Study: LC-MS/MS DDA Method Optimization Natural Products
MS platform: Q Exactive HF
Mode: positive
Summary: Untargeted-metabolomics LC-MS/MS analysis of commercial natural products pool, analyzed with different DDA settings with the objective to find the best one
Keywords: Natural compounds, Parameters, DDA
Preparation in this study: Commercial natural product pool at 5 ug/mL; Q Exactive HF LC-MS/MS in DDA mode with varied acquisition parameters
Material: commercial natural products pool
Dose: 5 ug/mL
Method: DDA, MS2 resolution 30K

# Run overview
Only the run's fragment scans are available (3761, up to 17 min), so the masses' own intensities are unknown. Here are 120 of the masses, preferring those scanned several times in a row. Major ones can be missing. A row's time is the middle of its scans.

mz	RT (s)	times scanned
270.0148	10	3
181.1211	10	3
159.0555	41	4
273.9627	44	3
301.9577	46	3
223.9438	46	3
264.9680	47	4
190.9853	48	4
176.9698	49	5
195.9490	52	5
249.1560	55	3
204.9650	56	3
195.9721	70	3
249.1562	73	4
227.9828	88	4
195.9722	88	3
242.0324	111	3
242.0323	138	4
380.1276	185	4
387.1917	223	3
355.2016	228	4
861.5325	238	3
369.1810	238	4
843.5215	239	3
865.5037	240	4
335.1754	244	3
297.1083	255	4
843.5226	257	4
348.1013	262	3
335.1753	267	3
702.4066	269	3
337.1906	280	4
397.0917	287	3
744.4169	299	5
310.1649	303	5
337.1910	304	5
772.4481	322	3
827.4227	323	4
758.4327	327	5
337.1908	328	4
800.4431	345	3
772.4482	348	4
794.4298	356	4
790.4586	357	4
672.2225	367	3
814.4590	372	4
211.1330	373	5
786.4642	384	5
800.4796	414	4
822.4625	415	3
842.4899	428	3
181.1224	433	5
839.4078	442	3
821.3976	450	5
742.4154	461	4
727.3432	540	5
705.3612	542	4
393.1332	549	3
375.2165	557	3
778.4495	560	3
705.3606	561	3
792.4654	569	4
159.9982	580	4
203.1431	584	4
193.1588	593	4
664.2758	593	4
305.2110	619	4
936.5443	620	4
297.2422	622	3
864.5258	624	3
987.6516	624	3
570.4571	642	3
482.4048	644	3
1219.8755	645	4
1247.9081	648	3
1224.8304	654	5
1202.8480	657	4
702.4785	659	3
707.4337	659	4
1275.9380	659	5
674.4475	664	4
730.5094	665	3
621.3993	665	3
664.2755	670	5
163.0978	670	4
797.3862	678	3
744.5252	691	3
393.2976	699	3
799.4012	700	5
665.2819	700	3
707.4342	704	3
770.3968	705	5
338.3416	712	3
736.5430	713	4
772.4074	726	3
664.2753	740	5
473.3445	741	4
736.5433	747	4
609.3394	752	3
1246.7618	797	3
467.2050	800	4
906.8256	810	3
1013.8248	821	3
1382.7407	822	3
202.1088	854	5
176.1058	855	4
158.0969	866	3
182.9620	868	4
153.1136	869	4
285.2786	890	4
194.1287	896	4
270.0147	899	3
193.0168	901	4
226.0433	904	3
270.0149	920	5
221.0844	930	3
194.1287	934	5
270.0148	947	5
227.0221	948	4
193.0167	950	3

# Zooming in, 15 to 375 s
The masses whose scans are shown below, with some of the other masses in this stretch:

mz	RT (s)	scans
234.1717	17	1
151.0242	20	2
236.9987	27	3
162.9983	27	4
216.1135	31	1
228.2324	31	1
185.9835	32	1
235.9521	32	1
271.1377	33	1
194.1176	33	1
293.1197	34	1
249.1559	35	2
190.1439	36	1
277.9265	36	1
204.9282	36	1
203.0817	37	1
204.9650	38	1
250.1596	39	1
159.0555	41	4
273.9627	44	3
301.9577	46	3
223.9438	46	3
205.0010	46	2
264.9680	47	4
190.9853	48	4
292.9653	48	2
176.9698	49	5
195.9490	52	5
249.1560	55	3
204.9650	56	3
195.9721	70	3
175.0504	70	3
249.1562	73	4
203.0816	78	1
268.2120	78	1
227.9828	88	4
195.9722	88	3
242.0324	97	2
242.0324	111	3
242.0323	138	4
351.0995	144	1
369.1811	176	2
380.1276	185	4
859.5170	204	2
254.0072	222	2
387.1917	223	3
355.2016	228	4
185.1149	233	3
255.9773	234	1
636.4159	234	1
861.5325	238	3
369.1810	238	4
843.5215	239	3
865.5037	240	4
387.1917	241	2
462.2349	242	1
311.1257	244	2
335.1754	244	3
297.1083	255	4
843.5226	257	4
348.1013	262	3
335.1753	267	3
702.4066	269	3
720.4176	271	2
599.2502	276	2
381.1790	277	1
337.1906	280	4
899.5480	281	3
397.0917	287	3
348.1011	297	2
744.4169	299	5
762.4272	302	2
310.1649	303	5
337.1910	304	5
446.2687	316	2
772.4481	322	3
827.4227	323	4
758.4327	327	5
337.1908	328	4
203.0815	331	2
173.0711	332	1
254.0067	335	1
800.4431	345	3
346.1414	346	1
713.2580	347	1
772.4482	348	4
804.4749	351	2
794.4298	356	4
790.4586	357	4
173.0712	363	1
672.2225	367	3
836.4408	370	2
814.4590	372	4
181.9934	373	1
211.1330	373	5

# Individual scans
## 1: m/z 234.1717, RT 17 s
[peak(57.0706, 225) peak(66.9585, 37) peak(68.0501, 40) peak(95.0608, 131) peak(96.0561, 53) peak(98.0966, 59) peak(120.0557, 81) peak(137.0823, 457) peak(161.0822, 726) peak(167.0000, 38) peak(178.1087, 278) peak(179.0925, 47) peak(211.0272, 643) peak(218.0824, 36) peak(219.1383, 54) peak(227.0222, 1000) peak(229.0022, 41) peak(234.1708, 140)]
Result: C12H20N5+; most likely C12H19N5 as [M+H]+. No structure assigned.
Peak assignments: 57.0706 C4H9+; 95.0608 C5H7N2+; 96.0561 C4H6N3+; 98.0966 C6H12N+; 120.0557 C6H6N3+; 137.0823 C6H9N4+ (loss of C6H11N); 161.0822 C8H9N4+ (loss of C4H11N); 178.1087 C8H12N5+ (loss of C4H8); 234.1708 precursor

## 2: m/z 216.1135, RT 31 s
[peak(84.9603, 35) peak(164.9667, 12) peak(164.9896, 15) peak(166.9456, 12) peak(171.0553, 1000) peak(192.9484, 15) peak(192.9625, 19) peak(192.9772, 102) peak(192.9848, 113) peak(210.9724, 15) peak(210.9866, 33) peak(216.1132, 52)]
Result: Losses from the precursor: C2H7N to 171.0553. Formula candidates: C12H14N3O+ 0.21.

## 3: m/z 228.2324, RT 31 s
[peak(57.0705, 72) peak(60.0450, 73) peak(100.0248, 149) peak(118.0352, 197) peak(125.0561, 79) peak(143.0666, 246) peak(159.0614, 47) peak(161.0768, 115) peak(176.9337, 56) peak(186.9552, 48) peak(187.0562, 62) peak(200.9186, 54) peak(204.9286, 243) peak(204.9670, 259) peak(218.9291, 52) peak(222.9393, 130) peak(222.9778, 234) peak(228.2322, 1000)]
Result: Tentative composition C14H30NO+. This scan alone may not settle the call. Much of the strong signal is not assigned to this ion.

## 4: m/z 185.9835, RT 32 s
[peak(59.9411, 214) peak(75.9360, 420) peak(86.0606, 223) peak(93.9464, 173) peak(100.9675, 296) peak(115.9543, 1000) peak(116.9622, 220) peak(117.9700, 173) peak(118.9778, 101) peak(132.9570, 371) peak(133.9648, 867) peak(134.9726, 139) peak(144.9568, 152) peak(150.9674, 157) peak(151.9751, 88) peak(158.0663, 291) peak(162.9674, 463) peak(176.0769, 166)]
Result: Reads as inorganic or metal-containing ion.

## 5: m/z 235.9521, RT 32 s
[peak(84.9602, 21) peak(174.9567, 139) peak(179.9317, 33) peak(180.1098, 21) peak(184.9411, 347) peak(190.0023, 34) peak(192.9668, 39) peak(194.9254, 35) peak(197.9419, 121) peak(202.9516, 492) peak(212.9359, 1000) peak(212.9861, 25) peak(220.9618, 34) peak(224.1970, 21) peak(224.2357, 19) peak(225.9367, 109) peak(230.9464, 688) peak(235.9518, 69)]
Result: Reads as inorganic or metal-containing ion.

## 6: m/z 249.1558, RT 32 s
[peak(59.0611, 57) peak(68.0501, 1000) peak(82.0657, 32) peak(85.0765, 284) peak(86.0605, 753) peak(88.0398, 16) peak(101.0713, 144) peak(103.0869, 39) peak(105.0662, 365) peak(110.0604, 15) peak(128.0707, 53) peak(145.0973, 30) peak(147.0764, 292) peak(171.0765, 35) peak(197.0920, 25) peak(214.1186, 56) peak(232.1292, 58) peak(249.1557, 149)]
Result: C9H20N4O4, seen as [M+H]+. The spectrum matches Negamycin, CN(CC(=O)O)NC(=O)CC(N)CC(O)CN (MSI level 2).
Peak assignments: 59.0611 C2H7N2+; 68.0501 C4H6N+; 85.0765 C4H9N2+; 86.0605 C4H8NO+; 101.0713 C4H9N2O+; 103.0869 C4H11N2O+ (piece *C(N)CC(O)CN); 105.0662 C3H9N2O2+; 128.0707 C6H10NO2+; 145.0973 C6H13N2O2+ (piece *C(=O)CC(N)CC(O)CN); 147.0764 C5H11N2O3+ (piece *CC(=O)NN(C)CC(=O)O); 171.0765 C7H11N2O3+; 214.1186 C9H16N3O3+ (loss of H2O + NH3); 232.1292 C9H18N3O4+ (loss of NH3); 249.1557 precursor

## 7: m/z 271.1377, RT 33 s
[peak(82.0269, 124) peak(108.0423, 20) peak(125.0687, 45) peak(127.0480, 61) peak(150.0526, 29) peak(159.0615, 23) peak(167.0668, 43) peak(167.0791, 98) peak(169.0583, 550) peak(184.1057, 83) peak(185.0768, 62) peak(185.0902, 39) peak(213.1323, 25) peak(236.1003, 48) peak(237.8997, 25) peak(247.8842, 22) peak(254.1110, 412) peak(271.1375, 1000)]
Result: Appears at about the same time as scan 6, and together they fit one molecule, C9H20N4O4, as [M+H]+ there and [M+Na]+ here. Likely Negamycin, CN(CC(=O)O)NC(=O)CC(N)CC(O)CN (C9H20N4O4, [M+Na]+).
Ranked candidates for C9H20N4O4 [M+Na]+: Negamycin, CN(CC(=O)O)NC(=O)CC(N)CC(O)CN (75%); not listed (25%)
Peak assignments: 82.0269 C2H5NNaO+; 125.0687 C4H10N2NaO+; 127.0480 C3H8N2NaO2+; 150.0526 C6H9NNaO2+; 167.0791 C6H12N2NaO2+; 169.0583 C5H10N2NaO3+; 184.1057 C6H15N3NaO2+ (loss of C3H5NO2); 185.0902 C6H14N2NaO3+ (loss of C3H6N2O); 213.1323 C7H18N4NaO2+ (loss of C2H2O2); 254.1110 C9H17N3NaO4+ (loss of NH3); 271.1375 precursor

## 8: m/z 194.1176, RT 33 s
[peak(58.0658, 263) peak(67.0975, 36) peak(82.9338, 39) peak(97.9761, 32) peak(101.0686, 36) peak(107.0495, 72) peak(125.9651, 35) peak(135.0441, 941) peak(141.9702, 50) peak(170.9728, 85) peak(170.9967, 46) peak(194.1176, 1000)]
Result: Tentatively (4-carboxyphenyl)methyl-trimethylazanium, C[N+](C)(C)Cc1ccc(C(=O)O)cc1 (C11H16NO2, [M]+).
Ranked candidates for C11H16NO2 [M]+: (4-carboxyphenyl)methyl-trimethylazanium, C[N+](C)(C)Cc1ccc(C(=O)O)cc1 (56%); (3-carboxyphenyl)methyl-trimethylazanium, C[N+](C)(C)Cc1cccc(C(=O)O)c1 (6%); not listed (38%)
Peak assignments: 58.0658 C3H8N+; 107.0495 C7H7O+ (loss of C4H9NO); 135.0441 C8H7O2+ (loss of C3H9N); 194.1176 precursor

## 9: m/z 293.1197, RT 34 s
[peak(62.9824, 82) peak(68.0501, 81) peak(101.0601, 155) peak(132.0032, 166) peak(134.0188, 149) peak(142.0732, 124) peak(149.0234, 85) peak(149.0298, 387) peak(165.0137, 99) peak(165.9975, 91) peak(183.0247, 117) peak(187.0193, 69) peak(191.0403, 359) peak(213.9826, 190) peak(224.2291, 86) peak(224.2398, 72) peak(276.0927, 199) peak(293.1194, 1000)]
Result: Comes out with scan 6, and the two masses fit one molecule, C9H20N4O4, as [M+H]+ there and [M+2Na-H]+ here. Without that clue: Losses from the precursor: NH3 to 276.0927. Fragments with one fitting formula: 101.0601 C5H9O2+.

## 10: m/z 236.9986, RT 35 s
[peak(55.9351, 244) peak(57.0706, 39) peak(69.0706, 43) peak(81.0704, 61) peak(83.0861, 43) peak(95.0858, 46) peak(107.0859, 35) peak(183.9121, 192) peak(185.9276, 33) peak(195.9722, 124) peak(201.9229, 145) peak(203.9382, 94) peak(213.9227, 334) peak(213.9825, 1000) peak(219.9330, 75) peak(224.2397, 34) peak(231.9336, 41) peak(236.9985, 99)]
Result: Reads as inorganic or metal-containing ion.

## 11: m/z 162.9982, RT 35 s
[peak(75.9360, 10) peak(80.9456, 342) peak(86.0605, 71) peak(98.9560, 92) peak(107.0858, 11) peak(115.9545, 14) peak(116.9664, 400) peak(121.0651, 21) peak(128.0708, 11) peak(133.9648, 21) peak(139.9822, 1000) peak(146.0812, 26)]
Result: Reads as inorganic or metal-containing ion.

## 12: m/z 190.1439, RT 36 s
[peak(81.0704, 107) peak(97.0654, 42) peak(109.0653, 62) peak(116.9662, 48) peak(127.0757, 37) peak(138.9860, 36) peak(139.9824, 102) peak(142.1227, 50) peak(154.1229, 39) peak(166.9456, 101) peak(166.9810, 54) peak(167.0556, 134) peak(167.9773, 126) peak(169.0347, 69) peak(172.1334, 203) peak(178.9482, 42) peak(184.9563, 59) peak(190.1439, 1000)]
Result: C9H20NO3+; most likely C9H19NO3 as [M+H]+. No structure assigned.

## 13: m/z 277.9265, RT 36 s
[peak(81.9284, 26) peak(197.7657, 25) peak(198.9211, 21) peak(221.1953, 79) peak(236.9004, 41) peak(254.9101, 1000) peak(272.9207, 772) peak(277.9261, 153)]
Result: Reads as inorganic or metal-containing ion.

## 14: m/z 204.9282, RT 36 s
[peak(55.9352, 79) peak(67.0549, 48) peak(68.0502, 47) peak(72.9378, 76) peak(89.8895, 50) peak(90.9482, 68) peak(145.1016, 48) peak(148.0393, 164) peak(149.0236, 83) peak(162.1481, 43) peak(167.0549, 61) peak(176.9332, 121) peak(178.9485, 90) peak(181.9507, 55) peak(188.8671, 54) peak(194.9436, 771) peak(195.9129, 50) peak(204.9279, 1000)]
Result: Reads as inorganic or metal-containing ion.

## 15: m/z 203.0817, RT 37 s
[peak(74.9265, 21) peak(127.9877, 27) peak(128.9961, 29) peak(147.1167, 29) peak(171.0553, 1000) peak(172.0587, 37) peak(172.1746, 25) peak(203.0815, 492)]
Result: C11H11N2O2+; most likely C11H10N2O2 as [M+H]+. No structure assigned.
Peak assignments: 171.0553 C10H7N2O+ (loss of CH4O); 203.0815 precursor

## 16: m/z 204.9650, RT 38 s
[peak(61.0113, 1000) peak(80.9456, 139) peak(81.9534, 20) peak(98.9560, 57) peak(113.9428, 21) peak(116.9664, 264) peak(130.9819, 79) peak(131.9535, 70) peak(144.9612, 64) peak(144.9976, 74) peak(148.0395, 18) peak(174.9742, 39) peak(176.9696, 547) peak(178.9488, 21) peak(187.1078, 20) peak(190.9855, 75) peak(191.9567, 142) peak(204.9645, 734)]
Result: Reads as inorganic or metal-containing ion.

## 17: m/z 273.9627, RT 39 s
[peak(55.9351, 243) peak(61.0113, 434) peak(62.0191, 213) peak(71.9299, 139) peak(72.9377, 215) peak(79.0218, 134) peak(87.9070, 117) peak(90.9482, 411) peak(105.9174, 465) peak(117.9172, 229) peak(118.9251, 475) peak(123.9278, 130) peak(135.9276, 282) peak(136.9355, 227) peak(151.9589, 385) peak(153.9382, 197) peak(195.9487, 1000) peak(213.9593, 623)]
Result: Reads as inorganic or metal-containing ion.

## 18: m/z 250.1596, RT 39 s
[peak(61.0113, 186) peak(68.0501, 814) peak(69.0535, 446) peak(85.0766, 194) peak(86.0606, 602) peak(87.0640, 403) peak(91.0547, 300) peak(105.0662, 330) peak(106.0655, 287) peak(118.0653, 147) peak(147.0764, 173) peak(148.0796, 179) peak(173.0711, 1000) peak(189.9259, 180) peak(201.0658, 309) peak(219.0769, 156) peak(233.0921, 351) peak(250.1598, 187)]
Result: Fragments with one fitting formula: 118.0653 C8H8N+, 106.0655 C7H8N+, 105.0662 C3H9N2O2+, 91.0547 C7H7+, 86.0606 C4H8NO+, 85.0766 C4H9N2+. Often a marker: 91.0547 (benzyl or tropylium); isomers are possible.

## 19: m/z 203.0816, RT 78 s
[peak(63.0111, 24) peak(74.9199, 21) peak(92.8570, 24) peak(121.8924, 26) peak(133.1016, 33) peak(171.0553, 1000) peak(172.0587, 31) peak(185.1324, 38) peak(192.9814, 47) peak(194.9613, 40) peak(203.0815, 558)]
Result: Tentative composition C11H11N2O2+. This spectrum alone may not be enough to confirm it.
Peak assignments: 171.0553 C10H7N2O+ (loss of CH4O); 203.0815 precursor

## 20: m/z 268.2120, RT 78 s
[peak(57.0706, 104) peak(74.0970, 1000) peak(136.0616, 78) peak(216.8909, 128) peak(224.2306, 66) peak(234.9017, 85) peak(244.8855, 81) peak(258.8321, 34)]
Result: Fragments with one fitting formula: 74.0970 C4H12N+.

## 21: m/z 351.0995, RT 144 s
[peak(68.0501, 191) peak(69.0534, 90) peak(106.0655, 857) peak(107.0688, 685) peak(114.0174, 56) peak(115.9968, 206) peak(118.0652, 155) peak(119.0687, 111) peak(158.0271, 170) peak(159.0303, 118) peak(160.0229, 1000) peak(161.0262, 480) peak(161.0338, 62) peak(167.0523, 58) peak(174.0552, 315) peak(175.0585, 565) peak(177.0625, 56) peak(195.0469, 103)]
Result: Fragments with one fitting formula: 118.0652 C8H8N+, 106.0655 C7H8N+.

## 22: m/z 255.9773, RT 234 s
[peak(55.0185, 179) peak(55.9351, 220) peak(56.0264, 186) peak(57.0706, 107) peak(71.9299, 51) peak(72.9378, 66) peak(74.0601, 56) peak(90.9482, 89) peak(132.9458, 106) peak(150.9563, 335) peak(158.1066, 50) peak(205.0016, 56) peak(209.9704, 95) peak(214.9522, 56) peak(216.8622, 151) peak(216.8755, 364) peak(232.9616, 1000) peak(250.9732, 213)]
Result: Reads as inorganic or metal-containing ion.

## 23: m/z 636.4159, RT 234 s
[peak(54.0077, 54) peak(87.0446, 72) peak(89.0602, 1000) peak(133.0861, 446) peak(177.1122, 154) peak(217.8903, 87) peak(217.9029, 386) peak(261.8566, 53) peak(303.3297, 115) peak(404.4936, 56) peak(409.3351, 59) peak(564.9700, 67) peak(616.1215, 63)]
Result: Tentative composition C28H62NO14+. This spectrum alone may not be enough to confirm it.
Peak assignments: 87.0446 C4H7O2+; 89.0602 C4H9O2+; 133.0861 C6H13O3+; 177.1122 C8H17O4+

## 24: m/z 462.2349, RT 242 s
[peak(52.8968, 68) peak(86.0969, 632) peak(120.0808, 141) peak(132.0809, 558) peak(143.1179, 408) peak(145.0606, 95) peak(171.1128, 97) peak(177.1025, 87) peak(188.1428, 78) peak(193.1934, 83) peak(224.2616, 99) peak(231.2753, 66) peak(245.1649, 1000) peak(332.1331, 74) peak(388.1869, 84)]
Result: Tentative composition C22H32N5O6+.
Peak assignments: 86.0969 C5H12N+; 120.0808 C8H10N+; 132.0809 C9H10N+; 143.1179 C7H15N2O+; 145.0606 C5H9N2O3+; 171.1128 C8H15N2O2+; 177.1025 C10H13N2O+; 188.1428 C13H18N+; 245.1649 C15H21N2O+; 388.1869 C20H26N3O5+ (loss of C2H6N2O)

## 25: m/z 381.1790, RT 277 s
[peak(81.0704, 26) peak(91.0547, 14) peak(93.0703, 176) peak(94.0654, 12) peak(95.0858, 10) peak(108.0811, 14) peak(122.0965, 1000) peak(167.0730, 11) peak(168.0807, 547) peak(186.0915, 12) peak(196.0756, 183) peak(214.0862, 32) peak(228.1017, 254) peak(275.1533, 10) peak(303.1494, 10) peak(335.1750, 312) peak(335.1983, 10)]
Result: C22H25N2O4+; most likely C22H24N2O4 as [M+H]+. No structure assigned.
Peak assignments: 93.0703 C7H9+; 122.0965 C8H12N+; 168.0807 C12H10N+; 196.0756 C13H10NO+; 228.1017 C14H14NO2+; 335.1750 C21H23N2O2+ (loss of CH2O2)

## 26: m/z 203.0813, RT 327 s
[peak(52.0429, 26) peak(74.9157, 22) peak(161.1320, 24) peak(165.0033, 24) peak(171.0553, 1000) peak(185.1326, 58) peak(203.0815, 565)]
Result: C11H11N2O2+; most likely C11H10N2O2 as [M+H]+. No structure assigned.
Peak assignments: 171.0553 C10H7N2O+ (loss of CH4O); 203.0815 precursor

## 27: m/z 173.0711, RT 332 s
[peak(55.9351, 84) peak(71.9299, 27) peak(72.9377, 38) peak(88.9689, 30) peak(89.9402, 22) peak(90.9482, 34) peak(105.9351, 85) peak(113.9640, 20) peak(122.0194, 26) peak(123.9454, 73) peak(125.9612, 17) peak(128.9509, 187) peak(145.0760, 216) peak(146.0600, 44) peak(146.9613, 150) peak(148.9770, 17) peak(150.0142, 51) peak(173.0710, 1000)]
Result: Tentative composition C10H9N2O+. This spectrum alone may not be enough to confirm it.

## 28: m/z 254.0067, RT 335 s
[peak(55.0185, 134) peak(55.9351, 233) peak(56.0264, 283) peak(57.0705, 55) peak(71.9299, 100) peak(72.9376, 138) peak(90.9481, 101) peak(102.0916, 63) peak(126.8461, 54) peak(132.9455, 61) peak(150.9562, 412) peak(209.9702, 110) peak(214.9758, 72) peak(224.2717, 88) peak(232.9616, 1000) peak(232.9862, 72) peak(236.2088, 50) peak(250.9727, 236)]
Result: Reads as inorganic or metal-containing ion.

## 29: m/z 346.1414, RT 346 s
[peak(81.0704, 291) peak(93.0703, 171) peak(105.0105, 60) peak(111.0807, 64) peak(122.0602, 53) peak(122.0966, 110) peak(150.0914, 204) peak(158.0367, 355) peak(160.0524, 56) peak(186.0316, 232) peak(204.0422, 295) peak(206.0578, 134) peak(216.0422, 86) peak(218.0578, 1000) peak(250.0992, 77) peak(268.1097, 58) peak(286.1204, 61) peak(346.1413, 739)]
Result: [M+H]+ of C16H24ClNO5; a weak lead is COC(=O)C1(C(O)C2C=CCCC2)NC(=O)C(CCCl)C1(C)O or something close to it.
Ranked candidates for C16H24ClNO5 [M+H]+: COC(=O)C1(C(O)C2C=CCCC2)NC(=O)C(CCCl)C1(C)O (42%); not listed (58%)
Peak assignments: 81.0704 C6H9+; 93.0703 C7H9+; 105.0105 C4H6ClO+; 111.0807 C7H11O+; 122.0602 C7H8NO+; 122.0966 C8H12N+; 150.0914 C9H12NO+; 158.0367 C7H9ClNO+; 160.0524 C7H11ClNO+; 186.0316 C8H9ClNO2+; 204.0422 C8H11ClNO3+; 206.0578 C8H13ClNO3+; 216.0422 C9H11ClNO3+; 218.0578 C9H13ClNO3+; 250.0992 C14H17ClNO+; 268.1097 C14H19ClNO2+ (loss of C2H6O3); 286.1204 C14H21ClNO3+ (loss of C2H4O2); 346.1413 precursor

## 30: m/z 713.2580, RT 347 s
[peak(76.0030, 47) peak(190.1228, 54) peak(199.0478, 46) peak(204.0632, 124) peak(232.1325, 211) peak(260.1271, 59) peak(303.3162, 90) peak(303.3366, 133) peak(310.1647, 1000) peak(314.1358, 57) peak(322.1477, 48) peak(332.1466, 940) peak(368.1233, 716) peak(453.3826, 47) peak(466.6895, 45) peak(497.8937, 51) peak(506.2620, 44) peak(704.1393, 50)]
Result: Appears at about the same time as scan 29, and together they fit one molecule, C16H24ClNO5, as [M+H]+ there and [2M+Na]+ here. [2M+Na]+ of C16H24ClNO5; a weak lead is COC(=O)C1(C(O)C2C=CCCC2)NC(=O)C(CCCl)C1(C)O or something close to it. Another ion of the same compound would help confirm this.
Peak assignments: 76.0030 CH2NO3+; 190.1228 C12H16NO+; 204.0632 C9H11NNaO3+; 232.1325 C14H18NO2+; 310.1647 C16H24NO5+; 314.1358 C16H21NNaO4+; 322.1477 C11H25NNaO8+; 368.1233 C16H24ClNNaO5+

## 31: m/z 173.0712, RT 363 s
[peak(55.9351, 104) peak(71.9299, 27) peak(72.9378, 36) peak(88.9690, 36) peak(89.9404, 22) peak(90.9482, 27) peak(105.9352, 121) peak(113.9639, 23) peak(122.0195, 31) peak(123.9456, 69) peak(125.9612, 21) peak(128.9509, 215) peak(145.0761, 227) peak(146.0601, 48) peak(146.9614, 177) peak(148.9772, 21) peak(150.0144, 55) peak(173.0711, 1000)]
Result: Tentative composition C10H9N2O+. This spectrum alone may not be enough to confirm it.

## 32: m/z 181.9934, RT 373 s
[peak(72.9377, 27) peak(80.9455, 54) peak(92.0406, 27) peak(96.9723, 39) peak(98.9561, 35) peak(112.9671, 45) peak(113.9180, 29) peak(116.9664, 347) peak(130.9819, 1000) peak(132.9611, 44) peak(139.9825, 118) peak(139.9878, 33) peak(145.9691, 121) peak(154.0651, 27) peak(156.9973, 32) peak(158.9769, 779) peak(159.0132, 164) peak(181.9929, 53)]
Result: Reads as inorganic or metal-containing ion.

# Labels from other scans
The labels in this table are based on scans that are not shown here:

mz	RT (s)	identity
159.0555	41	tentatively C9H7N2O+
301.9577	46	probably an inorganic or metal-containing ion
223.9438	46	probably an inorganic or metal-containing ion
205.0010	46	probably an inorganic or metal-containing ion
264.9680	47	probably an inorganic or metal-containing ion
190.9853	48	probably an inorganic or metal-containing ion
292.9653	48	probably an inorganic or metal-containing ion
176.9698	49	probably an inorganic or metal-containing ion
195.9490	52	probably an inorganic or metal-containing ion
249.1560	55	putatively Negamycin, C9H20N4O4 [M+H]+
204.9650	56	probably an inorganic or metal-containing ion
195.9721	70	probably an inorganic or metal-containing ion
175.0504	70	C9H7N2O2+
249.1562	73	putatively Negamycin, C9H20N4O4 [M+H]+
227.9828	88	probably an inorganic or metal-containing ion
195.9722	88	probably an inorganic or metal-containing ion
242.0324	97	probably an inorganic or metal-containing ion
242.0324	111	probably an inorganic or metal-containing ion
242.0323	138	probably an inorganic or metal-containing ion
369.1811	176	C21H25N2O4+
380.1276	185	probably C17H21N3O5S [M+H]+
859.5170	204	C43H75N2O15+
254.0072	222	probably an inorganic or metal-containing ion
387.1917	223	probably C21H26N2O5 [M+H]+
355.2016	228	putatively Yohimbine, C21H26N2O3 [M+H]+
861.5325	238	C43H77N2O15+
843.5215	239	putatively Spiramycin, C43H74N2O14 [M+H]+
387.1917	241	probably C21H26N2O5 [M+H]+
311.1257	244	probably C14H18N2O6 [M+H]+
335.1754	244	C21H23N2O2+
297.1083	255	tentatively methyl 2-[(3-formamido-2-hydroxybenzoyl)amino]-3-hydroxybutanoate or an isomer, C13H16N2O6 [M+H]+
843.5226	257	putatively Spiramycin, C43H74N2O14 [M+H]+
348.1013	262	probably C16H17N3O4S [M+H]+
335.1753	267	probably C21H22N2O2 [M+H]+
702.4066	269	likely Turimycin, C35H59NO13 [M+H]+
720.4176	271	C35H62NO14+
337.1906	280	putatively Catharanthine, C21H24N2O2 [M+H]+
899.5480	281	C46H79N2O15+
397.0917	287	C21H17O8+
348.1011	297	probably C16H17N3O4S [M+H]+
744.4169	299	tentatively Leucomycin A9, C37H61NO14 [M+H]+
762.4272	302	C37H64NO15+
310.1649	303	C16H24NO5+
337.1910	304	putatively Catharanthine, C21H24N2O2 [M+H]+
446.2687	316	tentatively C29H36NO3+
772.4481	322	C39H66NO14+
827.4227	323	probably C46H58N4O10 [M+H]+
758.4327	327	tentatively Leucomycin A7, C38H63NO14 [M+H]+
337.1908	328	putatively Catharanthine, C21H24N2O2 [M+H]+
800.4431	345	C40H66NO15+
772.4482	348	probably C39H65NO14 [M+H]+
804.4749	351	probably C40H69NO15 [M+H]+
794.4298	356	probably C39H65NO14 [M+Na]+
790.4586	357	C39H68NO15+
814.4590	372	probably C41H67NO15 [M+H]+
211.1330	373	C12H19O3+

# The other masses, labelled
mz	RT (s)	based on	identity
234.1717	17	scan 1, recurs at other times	probably C12H19N5 [M+H]+ (perhaps background, or a peak's tail)
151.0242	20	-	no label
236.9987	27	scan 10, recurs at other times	probably an inorganic or metal-containing ion (perhaps background, or a peak's tail)
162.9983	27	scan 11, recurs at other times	probably an inorganic or metal-containing ion (perhaps background, or a peak's tail)
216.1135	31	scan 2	no label
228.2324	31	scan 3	tentatively C14H30NO+ (the spectrum may be mixed)
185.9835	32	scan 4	probably an inorganic or metal-containing ion
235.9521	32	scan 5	probably an inorganic or metal-containing ion
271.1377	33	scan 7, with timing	probably [M+Na]+ of the molecule that gives 249.1559 (putatively Negamycin)
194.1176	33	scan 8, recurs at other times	tentatively (4-carboxyphenyl)methyl-trimethylazanium, C11H16NO2 [M]+, usually a lab contaminant (perhaps background, or a peak's tail)
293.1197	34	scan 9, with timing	probably [M+2Na-H]+ of the molecule that gives 249.1559 (putatively Negamycin)
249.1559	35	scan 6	putatively Negamycin, C9H20N4O4 [M+H]+
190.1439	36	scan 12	probably C9H19NO3 [M+H]+
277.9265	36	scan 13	probably an inorganic or metal-containing ion
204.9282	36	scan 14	probably an inorganic or metal-containing ion
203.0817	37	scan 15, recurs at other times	probably C11H10N2O2 [M+H]+ (perhaps background, or a peak's tail)
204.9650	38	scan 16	probably an inorganic or metal-containing ion
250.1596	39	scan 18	no label
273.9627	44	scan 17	probably an inorganic or metal-containing ion
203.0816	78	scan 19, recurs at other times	tentatively C11H11N2O2+ (perhaps background, or a peak's tail)
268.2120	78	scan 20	no label
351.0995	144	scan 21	no label
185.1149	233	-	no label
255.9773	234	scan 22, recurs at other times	probably an inorganic or metal-containing ion (perhaps background, or a peak's tail)
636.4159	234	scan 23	tentatively C28H62NO14+
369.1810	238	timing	probably [M+H-H2O]+ of the molecule that gives 387.1917 (C21H26N2O5)
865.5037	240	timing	probably [M+Na]+ of the molecule that gives 843.5215 (putatively Spiramycin)
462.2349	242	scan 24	tentatively C22H32N5O6+
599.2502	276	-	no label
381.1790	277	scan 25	probably C22H24N2O4 [M+H]+
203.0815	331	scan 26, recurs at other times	probably C11H10N2O2 [M+H]+ (perhaps background, or a peak's tail)
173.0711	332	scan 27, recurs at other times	tentatively C10H9N2O+ (perhaps background, or a peak's tail)
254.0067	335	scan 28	probably an inorganic or metal-containing ion
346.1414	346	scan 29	tentatively COC(=O)C1(C(O)C2C=CCCC2)NC(=O)C(CCCl)C1(C)O or an isomer, C16H24ClNO5 [M+H]+
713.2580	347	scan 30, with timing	probably [2M+Na]+ of the molecule that gives 346.1414 (tentatively COC(=O)C1(C(O)C2C=CCCC2)NC(=O)C(CCCl)C1(C)O or an isomer)
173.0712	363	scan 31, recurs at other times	tentatively C10H9N2O+ (perhaps background, or a peak's tail)
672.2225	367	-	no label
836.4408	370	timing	probably [M+Na]+ of the molecule that gives 814.4590 (C41H67NO15)
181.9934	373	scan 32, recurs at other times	probably an inorganic or metal-containing ion (perhaps background, or a peak's tail)

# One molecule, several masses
- At 35 s, 3 masses probably come from one molecule, putatively Negamycin (C9H20N4O4): 249.1559 [M+H]+, 271.1377 [M+Na]+ and 293.1197 [M+2Na-H]+.
- At 239 s, 2 masses probably come from one molecule, putatively Spiramycin (C43H74N2O14): 843.5215 [M+H]+ and 865.5037 [M+Na]+.
- At 241 s, 2 masses probably come from one molecule, C21H26N2O5: 387.1917 [M+H]+ and 369.1810 [M+H-H2O]+.
- At 346 s, 2 masses probably come from one molecule, tentatively COC(=O)C1(C(O)C2C=CCCC2)NC(=O)C(CCCl)C1(C)O or an isomer (C16H24ClNO5): 346.1414 [M+H]+ and 713.2580 [2M+Na]+.
- At 372 s, 2 masses probably come from one molecule, C41H67NO15: 814.4590 [M+H]+ and 836.4408 [M+Na]+.